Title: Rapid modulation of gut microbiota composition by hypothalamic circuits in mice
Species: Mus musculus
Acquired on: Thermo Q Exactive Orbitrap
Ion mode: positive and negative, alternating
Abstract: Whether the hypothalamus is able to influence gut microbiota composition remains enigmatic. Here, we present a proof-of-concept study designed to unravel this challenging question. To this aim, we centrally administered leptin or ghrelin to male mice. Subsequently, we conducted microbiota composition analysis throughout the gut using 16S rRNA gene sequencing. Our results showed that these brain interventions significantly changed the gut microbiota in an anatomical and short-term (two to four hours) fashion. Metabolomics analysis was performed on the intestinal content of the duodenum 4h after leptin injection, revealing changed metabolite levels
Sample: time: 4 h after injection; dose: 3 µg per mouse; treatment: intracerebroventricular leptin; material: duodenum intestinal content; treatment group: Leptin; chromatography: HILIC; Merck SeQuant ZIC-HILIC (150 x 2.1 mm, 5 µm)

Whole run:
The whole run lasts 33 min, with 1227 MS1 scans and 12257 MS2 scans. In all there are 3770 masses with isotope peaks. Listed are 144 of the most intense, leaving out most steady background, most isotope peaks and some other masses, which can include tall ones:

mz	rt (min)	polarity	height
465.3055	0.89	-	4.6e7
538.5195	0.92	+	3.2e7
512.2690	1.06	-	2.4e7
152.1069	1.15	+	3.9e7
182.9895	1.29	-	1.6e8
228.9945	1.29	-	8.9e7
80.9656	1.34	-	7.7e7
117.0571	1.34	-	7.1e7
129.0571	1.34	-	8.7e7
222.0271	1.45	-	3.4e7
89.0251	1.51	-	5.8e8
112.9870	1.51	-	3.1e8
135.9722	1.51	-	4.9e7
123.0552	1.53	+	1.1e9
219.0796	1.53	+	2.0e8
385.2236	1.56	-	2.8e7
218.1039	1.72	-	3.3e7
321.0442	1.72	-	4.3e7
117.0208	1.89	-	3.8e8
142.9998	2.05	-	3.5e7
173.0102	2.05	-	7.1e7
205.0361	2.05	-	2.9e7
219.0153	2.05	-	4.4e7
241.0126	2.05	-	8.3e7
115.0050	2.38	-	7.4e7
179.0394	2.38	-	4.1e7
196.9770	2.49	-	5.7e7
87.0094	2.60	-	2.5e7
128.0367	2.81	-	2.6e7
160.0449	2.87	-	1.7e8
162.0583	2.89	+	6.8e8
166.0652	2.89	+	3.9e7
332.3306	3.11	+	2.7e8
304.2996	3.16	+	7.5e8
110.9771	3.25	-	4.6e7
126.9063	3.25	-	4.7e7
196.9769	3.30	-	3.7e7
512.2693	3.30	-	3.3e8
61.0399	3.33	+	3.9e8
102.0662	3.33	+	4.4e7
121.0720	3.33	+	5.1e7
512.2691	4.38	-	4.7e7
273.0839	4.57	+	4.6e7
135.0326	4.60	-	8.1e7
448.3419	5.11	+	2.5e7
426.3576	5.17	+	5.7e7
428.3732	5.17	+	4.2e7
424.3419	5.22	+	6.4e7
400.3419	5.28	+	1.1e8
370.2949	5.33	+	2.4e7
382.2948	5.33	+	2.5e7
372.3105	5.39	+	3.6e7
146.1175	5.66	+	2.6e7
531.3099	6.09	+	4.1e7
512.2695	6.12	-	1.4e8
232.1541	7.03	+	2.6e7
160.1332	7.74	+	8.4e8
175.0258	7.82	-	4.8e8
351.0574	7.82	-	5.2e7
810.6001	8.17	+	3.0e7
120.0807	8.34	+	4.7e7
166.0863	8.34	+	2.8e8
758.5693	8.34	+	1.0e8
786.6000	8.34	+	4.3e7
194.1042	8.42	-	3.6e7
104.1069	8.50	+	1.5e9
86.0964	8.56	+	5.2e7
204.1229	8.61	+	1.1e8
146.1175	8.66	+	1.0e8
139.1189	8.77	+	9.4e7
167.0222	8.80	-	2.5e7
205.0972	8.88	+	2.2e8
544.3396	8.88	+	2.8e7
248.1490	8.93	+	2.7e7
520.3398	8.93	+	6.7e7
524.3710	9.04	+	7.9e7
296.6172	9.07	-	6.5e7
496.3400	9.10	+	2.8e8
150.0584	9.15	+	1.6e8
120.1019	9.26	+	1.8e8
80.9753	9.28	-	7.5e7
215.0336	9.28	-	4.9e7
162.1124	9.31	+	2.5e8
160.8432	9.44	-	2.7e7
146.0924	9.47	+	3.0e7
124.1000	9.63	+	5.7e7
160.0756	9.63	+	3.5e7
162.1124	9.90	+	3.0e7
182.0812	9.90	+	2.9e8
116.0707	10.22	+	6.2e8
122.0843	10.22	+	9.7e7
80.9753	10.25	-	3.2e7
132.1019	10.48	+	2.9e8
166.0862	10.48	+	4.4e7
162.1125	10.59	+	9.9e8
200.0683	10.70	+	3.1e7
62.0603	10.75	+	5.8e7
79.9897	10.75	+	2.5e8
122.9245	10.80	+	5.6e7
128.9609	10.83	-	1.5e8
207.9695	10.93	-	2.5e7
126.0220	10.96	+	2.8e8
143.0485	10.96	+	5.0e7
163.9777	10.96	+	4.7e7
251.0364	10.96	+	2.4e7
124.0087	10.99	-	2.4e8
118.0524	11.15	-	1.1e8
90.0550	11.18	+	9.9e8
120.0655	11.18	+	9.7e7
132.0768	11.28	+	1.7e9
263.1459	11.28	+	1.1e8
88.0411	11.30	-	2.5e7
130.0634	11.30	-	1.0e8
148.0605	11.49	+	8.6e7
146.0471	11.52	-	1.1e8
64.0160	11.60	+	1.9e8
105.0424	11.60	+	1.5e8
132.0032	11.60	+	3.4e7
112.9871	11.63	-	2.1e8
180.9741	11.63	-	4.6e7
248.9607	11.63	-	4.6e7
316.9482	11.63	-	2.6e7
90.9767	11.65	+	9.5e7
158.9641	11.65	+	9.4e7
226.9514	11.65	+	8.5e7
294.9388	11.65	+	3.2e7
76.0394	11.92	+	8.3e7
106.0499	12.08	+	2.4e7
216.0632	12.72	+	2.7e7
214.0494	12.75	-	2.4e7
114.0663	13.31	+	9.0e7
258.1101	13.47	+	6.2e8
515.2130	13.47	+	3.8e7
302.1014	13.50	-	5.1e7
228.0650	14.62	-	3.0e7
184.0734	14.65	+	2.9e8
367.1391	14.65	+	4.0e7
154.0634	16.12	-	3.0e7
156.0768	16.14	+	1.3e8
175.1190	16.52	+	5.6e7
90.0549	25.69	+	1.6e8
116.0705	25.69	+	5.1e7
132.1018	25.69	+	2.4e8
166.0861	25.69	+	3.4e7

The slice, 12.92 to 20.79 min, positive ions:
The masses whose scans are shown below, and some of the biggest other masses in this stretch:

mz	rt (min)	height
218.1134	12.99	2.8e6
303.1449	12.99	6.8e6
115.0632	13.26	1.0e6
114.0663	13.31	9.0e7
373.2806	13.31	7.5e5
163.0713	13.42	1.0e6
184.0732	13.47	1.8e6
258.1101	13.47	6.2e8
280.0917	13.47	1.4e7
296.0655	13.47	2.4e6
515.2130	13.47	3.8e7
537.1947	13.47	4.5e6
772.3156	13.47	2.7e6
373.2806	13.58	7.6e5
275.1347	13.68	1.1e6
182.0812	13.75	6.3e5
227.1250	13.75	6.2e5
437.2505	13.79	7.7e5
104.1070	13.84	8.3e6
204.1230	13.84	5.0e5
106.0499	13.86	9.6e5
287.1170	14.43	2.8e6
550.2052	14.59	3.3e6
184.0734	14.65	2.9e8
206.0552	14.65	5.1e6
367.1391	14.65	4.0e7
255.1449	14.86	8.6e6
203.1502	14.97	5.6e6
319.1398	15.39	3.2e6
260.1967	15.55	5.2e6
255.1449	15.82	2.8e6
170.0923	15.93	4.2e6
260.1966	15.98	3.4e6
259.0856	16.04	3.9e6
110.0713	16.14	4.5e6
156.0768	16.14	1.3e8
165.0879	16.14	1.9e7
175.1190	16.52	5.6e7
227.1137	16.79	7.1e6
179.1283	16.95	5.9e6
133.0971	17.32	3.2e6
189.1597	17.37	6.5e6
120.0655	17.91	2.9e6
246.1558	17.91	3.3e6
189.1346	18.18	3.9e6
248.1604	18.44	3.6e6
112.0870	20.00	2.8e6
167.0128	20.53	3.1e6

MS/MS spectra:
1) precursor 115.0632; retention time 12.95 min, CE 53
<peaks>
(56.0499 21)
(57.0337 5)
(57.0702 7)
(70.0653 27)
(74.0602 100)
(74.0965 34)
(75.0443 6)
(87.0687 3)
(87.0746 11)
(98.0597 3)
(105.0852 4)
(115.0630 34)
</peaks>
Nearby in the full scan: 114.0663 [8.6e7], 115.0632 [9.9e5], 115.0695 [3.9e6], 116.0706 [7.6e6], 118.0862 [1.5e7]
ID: Fragments with one fitting formula: 75.0443 C3H7O2+, 74.0602 C3H8NO+, 70.0653 C4H8N+, 57.0702 C4H9+, 57.0337 C3H5O+, 56.0499 C3H6N+. Possible markers: 70.0653 (proline immonium). The spectrum may be mixed.

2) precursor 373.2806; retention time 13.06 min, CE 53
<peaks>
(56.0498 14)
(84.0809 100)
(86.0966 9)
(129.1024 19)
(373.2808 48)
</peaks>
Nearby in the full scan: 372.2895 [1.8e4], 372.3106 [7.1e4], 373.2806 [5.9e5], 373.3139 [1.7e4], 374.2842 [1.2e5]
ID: [M+H]+ of C18H36N4O4; a weak lead is Leu-Lys-Leu, CC(C)CC(N)C(=O)NC(CCCCN)C(=O)NC(CC(C)C)C(=O)O or something close to it. Estimated probability 0.52. Likely class: Polypeptides.
Assigned peaks: m/z 373.2808 C18H37N4O4+ (precursor); m/z 129.1024 C6H13N2O+; m/z 86.0966 C5H12N+; m/z 84.0809 C5H10N+; m/z 56.0498 C3H6N+

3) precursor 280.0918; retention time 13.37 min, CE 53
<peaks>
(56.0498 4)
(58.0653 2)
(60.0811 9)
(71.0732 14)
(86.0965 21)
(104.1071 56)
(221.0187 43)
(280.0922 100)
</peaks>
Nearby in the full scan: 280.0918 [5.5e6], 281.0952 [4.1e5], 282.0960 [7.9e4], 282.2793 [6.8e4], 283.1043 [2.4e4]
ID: [M+Na]+, C8H20NO6P, C[N+](C)(C)CCOP(=O)([O-])OCC(O)CO, Glycero-3-phosphocholine [level 2]. Compound class: Lipids and lipid-like molecules > Glycerophospholipids.
Assigned peaks: m/z 280.0922 C8H20NNaO6P+ (precursor); m/z 221.0187 C5H11NaO6P+; m/z 104.1071 C5H14NO+ choline; m/z 86.0965 C5H12N+; m/z 60.0811 C3H10N+ protonated trimethylamine; m/z 58.0653 C3H8N+ dimethyliminium

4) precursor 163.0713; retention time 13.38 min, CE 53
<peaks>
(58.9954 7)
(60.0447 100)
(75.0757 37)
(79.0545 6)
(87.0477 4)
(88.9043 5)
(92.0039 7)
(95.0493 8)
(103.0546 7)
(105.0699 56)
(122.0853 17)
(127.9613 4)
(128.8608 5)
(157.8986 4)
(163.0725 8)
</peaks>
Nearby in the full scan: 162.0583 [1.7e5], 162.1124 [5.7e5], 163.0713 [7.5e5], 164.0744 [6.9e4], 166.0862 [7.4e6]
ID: [M+H]+ of C5H10N2O4; probably Glycyl-serine, NCC(=O)NC(CO)C(=O)O or a near isomer. Some main peaks are unassigned, so the spectrum may be mixed.

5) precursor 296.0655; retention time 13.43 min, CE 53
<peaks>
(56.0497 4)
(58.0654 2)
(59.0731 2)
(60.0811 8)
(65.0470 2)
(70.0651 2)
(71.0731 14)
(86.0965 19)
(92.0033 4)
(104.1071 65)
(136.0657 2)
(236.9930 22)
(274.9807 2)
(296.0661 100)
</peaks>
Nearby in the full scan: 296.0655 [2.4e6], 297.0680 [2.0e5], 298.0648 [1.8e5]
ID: Elutes with scan 3, and together they fit one molecule, C8H20NO6P, as [M+Na]+ there and [M+K]+ here. Best structure, with high confidence: Glycero-3-phosphocholine, C[N+](C)(C)CCOP(=O)([O-])OCC(O)CO (C8H20NO6P, [M+K]+). Estimated probability 0.92. Likely class: Glycerophospholipids.
Structure candidates for C8H20NO6P [M+K]+, most likely first: Glycero-3-phosphocholine, C[N+](C)(C)CCOP(=O)([O-])OCC(O)CO: 0.92; none of these: 0.08
Assigned peaks: m/z 296.0661 C8H20KNO6P+ (precursor); m/z 236.9930 C5H11KO6P+; m/z 104.1071 C5H14NO+ choline; m/z 86.0965 C5H12N+; m/z 60.0811 C3H10N+ protonated trimethylamine; m/z 56.0497 C3H6N+

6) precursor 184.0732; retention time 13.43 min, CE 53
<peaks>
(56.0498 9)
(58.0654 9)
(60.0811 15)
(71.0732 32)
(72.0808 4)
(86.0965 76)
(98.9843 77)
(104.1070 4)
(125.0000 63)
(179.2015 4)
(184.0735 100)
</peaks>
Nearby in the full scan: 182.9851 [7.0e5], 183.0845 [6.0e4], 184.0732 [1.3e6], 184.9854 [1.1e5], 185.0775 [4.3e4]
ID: Ion formula C5H15NO4P+; adduct and structure open. Estimated probability 1.00.
Assigned peaks: m/z 184.0735 C5H15NO4P+ (precursor); m/z 125.0000 C2H6O4P+; m/z 104.1070 C5H14NO+; m/z 98.9843 H4O4P+; m/z 86.0965 C5H12N+; m/z 72.0808 C4H10N+; m/z 60.0811 C3H10N+; m/z 58.0654 C3H8N+; m/z 56.0498 C3H6N+

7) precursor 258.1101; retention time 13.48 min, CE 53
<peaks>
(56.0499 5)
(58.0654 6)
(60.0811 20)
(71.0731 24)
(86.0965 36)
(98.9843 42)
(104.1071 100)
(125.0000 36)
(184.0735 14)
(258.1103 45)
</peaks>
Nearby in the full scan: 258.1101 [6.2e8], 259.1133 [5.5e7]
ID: Elutes with scan 3, and the two masses fit one molecule, C8H20NO6P, as [M+Na]+ there and [M+H]+ here. Without that clue: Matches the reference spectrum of Glycero-3-phosphocholine. Formula C8H21NO6P, ion [M]+, structure C[N+](C)(C)CCOP(=O)(O)OCC(O)CO. Class: Lipids and lipid-like molecules > Glycerophospholipids.
Assigned peaks: m/z 258.1103 C8H21NO6P+ (precursor); m/z 184.0735 C5H15NO4P+ phosphocholine head group; m/z 125.0000 C2H6O4P+; m/z 104.1071 C5H14NO+ choline; m/z 98.9843 H4O4P+; m/z 86.0965 C5H12N+; m/z 60.0811 C3H10N+ protonated trimethylamine; m/z 58.0654 C3H8N+ dimethyliminium; m/z 56.0499 C3H6N+

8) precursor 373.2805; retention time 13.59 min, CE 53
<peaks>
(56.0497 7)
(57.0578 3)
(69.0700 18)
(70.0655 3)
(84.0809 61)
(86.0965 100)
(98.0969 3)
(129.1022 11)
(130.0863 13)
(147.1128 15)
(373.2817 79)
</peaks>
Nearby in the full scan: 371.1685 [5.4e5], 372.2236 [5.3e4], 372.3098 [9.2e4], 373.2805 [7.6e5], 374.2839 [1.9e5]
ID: Tentative: isoleucylisoleucyllysine (C18H36N4O4, [M+H]+), C(CN)CCC(NC(=O)C(NC(=O)C(N)C(C)CC)C(C)CC)C(=O)O, or a close isomer. Belongs to Polypeptides.
Assigned peaks: m/z 373.2817 C18H37N4O4+ (precursor); m/z 147.1128 C6H15N2O2+; m/z 130.0863 C6H12NO2+; m/z 129.1022 C6H13N2O+; m/z 86.0965 C5H12N+; m/z 84.0809 C5H10N+; m/z 70.0655 C4H8N+

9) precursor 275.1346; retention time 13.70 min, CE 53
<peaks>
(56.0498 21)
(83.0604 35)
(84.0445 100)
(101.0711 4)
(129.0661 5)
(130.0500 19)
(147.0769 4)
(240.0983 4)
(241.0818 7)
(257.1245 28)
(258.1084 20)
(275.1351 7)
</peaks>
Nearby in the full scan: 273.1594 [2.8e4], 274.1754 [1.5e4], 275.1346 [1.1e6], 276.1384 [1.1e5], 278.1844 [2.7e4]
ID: Likely formula C10H18N4O5 ([M+H]+, ion C10H19N4O5+). Estimated probability 1.00. Likely class: Carboxylic acids and derivatives.
Structure candidates for C10H18N4O5 [M+H]+, most likely first: H-Gln-Gln-OH, NC(=O)CCC(N)C(=O)NC(CCC(N)=O)C(=O)O: 0.18; Glutaminyl-Gamma-glutamate, NC(=O)CCC(N)C(=O)NC(=O)CCC(N)C(=O)O: 0.03; none of these: 0.79
Assigned peaks: m/z 275.1351 C10H19N4O5+ (precursor); m/z 258.1084 C10H16N3O5+; m/z 257.1245 C10H17N4O4+; m/z 240.0983 C10H14N3O4+; m/z 147.0769 C5H11N2O3+; m/z 130.0500 C5H8NO3+; m/z 129.0661 C5H9N2O2+; m/z 101.0711 C4H9N2O+; m/z 84.0445 C4H6NO+; m/z 83.0604 C4H7N2+; m/z 56.0498 C3H6N+

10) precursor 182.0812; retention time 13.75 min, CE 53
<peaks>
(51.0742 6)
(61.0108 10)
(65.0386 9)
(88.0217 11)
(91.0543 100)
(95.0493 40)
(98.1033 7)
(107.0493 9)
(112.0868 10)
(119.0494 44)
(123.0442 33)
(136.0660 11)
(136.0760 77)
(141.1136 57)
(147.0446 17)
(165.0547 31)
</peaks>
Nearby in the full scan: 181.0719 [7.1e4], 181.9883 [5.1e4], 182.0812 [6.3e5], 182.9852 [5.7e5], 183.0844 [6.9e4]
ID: C9H11NO3, seen as [M+H]+. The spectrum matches Tyrosine, OC(=O)C(N)Cc1ccc(O)cc1 (MSI level 2). Belongs to Organic acids and derivatives > Carboxylic acids and derivatives.
Assigned peaks: m/z 165.0547 C9H9O3+; m/z 147.0446 C9H7O2+; m/z 136.0760 C8H10NO+ tyrosine immonium; m/z 123.0442 C7H7O2+; m/z 119.0494 C8H7O+; m/z 107.0493 C7H7O+ hydroxybenzyl; m/z 95.0493 C6H7O+; m/z 91.0543 C7H7+ benzyl/tropylium; m/z 65.0386 C5H5+

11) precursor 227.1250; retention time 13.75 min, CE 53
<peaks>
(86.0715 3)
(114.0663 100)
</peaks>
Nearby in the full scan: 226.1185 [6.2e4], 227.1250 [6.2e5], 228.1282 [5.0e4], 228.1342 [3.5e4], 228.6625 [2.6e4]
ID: Ion formula C8H15N6O2+; adduct and structure open. Estimated probability 0.99.
Assigned peaks: m/z 114.0663 C4H8N3O+

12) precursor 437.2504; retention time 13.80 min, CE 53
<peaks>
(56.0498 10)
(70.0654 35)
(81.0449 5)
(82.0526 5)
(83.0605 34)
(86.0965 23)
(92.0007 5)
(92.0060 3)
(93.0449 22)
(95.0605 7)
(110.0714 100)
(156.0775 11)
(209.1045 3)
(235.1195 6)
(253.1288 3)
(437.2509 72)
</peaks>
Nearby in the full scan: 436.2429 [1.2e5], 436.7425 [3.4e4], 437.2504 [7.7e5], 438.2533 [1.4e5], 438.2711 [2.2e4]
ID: Likely formula C20H32N6O5 ([M+H]+, ion C20H33N6O5+). Estimated probability 0.99. Likely class: Polypeptides.
Structure candidates for C20H32N6O5 [M+H]+, most likely first: CC(C)CC(N)C(=O)NC(C)C(=O)NC(Cc1cnc[nH]1)C(=O)N1CCCC1C(=O)O (in silico): 0.09; CCC(C)C(N)C(=O)NC(C)C(=O)NC(Cc1cnc[nH]1)C(=O)N1CCCC1C(=O)O (in silico): 0.04; none of these: 0.87
Assigned peaks: m/z 437.2509 C20H33N6O5+ (precursor); m/z 235.1195 C11H15N4O2+; m/z 156.0775 C6H10N3O2+; m/z 110.0714 C5H8N3+; m/z 95.0605 C5H7N2+; m/z 93.0449 C5H5N2+; m/z 86.0965 C5H12N+; m/z 83.0605 C4H7N2+; m/z 81.0449 C4H5N2+; m/z 70.0654 C4H8N+; m/z 56.0498 C3H6N+

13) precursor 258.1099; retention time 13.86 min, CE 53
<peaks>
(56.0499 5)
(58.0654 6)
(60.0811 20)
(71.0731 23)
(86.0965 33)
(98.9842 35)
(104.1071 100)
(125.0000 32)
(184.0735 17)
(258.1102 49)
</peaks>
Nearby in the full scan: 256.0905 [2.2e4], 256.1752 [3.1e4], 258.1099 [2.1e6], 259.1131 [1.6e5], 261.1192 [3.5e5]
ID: This mass peaks at the same time as that of scan 3, and together they fit one molecule, C8H20NO6P, as [M+Na]+ there and [M+H]+ here. From this scan alone: Level 2: Glycero-3-phosphocholine | C8H21NO6P | [M]+ | C[N+](C)(C)CCOP(=O)(O)OCC(O)CO. (Glycerophospholipids).
Assigned peaks: m/z 258.1102 C8H21NO6P+ (precursor); m/z 184.0735 C5H15NO4P+ phosphocholine head group; m/z 125.0000 C2H6O4P+; m/z 104.1071 C5H14NO+ choline; m/z 98.9842 H4O4P+; m/z 86.0965 C5H12N+; m/z 60.0811 C3H10N+ protonated trimethylamine; m/z 58.0654 C3H8N+ dimethyliminium; m/z 56.0499 C3H6N+

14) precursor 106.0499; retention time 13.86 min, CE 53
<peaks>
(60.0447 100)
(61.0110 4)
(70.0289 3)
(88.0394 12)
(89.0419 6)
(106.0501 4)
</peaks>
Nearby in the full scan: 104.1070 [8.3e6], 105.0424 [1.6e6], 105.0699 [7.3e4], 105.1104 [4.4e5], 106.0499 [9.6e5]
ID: Ion formula C3H8NO3+; adduct and structure open. Estimated probability 1.00. Likely class: Carboxylic acids and derivatives. Possibly formed in the source.
Assigned peaks: m/z 106.0501 C3H8NO3+ (precursor); m/z 88.0394 C3H6NO2+; m/z 60.0447 C2H6NO+

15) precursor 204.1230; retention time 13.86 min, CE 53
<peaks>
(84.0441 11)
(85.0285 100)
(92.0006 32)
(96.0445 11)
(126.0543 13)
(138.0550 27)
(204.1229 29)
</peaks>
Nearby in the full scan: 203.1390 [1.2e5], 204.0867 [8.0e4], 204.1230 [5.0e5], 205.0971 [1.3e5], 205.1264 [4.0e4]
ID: [M]+ of C9H18NO4; a weak lead is Acetylcarnitine, CC(=O)OC(CC(=O)O)C[N+](C)(C)C or something close to it. Estimated probability 0.55.
Assigned peaks: m/z 204.1229 C9H18NO4+ (precursor); m/z 138.0550 C7H8NO2+; m/z 126.0543 C6H8NO2+; m/z 96.0445 C5H6NO+; m/z 85.0285 C4H5O2+; m/z 84.0441 C4H6NO+

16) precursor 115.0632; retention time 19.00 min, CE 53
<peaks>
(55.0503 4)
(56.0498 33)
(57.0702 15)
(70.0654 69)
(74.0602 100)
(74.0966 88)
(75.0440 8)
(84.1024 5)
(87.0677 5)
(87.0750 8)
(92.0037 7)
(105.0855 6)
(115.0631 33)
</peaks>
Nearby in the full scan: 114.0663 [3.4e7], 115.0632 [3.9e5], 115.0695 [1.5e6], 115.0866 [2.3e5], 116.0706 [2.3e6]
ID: Fragments with one fitting formula: 75.0440 C3H7O2+, 74.0602 C3H8NO+, 70.0654 C4H8N+, 57.0702 C4H9+, 56.0498 C3H6N+. Possible markers: 70.0654 (proline immonium). The spectrum may be mixed.

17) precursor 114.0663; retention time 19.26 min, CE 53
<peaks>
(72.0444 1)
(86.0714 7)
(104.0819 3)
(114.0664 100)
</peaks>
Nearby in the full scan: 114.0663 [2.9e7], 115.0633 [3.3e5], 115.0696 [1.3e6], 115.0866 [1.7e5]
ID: Likely Creatinine, CN1CC(=O)NC1=N (C4H7N3O, [M+H]+). Estimated probability 0.71.
Structure candidates, most likely first: Creatinine, CN1CC(=O)NC1=N as [M+H]+: 0.71; Creatine, CN(CC(=O)O)C(=N)N as [M+H-H2O]+: 0.05; none of these: 0.24
Assigned peaks: m/z 114.0664 C4H8N3O+ (precursor); m/z 86.0714 C3H8N3+; m/z 72.0444 C3H6NO+

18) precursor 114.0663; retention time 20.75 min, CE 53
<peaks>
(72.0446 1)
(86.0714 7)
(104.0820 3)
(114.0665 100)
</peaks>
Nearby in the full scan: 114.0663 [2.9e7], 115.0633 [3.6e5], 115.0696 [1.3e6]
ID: Likely Creatinine, CN1CC(=O)NC1=N (C4H7N3O, [M+H]+). Estimated probability 0.71.
Structure candidates, most likely first: Creatinine, CN1CC(=O)NC1=N as [M+H]+: 0.71; Creatine, CN(CC(=O)O)C(=N)N as [M+H-H2O]+: 0.05; none of these: 0.24
Assigned peaks: m/z 114.0665 C4H8N3O+ (precursor); m/z 86.0714 C3H8N3+; m/z 72.0446 C3H6NO+

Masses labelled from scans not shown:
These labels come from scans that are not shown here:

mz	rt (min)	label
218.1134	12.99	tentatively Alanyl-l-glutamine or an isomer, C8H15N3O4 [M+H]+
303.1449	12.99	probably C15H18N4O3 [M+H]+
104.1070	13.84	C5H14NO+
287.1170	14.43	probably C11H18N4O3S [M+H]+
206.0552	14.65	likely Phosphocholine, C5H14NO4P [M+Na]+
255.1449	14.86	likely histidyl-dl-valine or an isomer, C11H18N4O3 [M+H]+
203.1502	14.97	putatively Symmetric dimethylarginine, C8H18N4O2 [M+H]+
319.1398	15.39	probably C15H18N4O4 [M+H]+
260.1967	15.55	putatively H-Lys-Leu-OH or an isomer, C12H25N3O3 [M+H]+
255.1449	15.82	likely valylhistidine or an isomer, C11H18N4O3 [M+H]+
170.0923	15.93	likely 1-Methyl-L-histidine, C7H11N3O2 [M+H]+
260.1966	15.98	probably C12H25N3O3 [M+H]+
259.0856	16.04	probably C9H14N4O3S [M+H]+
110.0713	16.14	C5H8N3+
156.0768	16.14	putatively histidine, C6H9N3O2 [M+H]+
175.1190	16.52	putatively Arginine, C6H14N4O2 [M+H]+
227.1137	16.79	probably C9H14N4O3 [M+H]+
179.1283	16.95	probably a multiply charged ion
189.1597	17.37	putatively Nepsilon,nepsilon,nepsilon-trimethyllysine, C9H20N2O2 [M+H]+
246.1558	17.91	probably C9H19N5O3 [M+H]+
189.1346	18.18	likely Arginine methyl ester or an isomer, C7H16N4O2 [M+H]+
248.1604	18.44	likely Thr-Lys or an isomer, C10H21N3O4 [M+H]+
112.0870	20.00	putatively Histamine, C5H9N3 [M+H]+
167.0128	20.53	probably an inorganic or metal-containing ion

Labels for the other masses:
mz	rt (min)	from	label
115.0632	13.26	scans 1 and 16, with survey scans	probably an isotope peak of 114.0663
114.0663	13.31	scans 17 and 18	likely Creatinine, C4H7N3O [M+H]+
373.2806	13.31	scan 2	tentatively Leu-Lys-Leu or an isomer, C18H36N4O4 [M+H]+
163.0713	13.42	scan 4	likely Glycyl-serine or an isomer, C5H10N2O4 [M+H]+ (the spectrum may be mixed)
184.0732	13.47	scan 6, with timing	C5H15NO4P+, probably an in-source fragment of the molecule that gives 258.1101 (putatively Glycero-3-phosphocholine)
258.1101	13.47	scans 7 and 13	putatively Glycero-3-phosphocholine, C8H21NO6P [M]+
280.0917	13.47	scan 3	putatively Glycero-3-phosphocholine, C8H20NO6P [M+Na]+
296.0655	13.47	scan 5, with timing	probably [M+K]+ of the molecule that gives 280.0917 (putatively Glycero-3-phosphocholine)
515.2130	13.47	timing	probably [2M+H]+ of the molecule that gives 280.0917 (putatively Glycero-3-phosphocholine)
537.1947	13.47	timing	probably [2M+Na]+ of the molecule that gives 280.0917 (putatively Glycero-3-phosphocholine)
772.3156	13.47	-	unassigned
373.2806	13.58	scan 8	tentatively isoleucylisoleucyllysine or an isomer, C18H36N4O4 [M+H]+
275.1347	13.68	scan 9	probably C10H18N4O5 [M+H]+
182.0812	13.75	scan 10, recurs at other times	putatively Tyrosine, C9H11NO3 [M+H]+ (perhaps background, or a peak's tail)
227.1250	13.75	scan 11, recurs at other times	C8H15N6O2+ (perhaps background, or a peak's tail)
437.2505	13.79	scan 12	probably C20H32N6O5 [M+H]+
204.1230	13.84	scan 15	tentatively Acetylcarnitine or an isomer, C9H18NO4 [M]+
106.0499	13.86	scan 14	C3H8NO3+
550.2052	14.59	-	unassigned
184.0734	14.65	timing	probably [M+H]+ of the molecule that gives 206.0552 (likely Phosphocholine)
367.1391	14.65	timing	probably [2M+H]+ of the molecule that gives 206.0552 (likely Phosphocholine)
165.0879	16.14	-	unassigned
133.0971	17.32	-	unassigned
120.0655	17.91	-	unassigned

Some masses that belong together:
- At 13.47 min, 2 masses probably come from one molecule, putatively Glycero-3-phosphocholine (C8H21NO6P): 258.1101 [M]+ and 184.0732 fragment.
- At 13.47 min, 4 masses probably come from one molecule, putatively Glycero-3-phosphocholine (C8H20NO6P): 280.0917 [M+Na]+, 296.0655 [M+K]+, 515.2130 [2M+H]+ and 537.1947 [2M+Na]+.
- At 14.65 min, 3 masses probably come from one molecule, likely Phosphocholine (C5H14NO4P): 206.0552 [M+Na]+, 184.0734 [M+H]+ and 367.1391 [2M+H]+.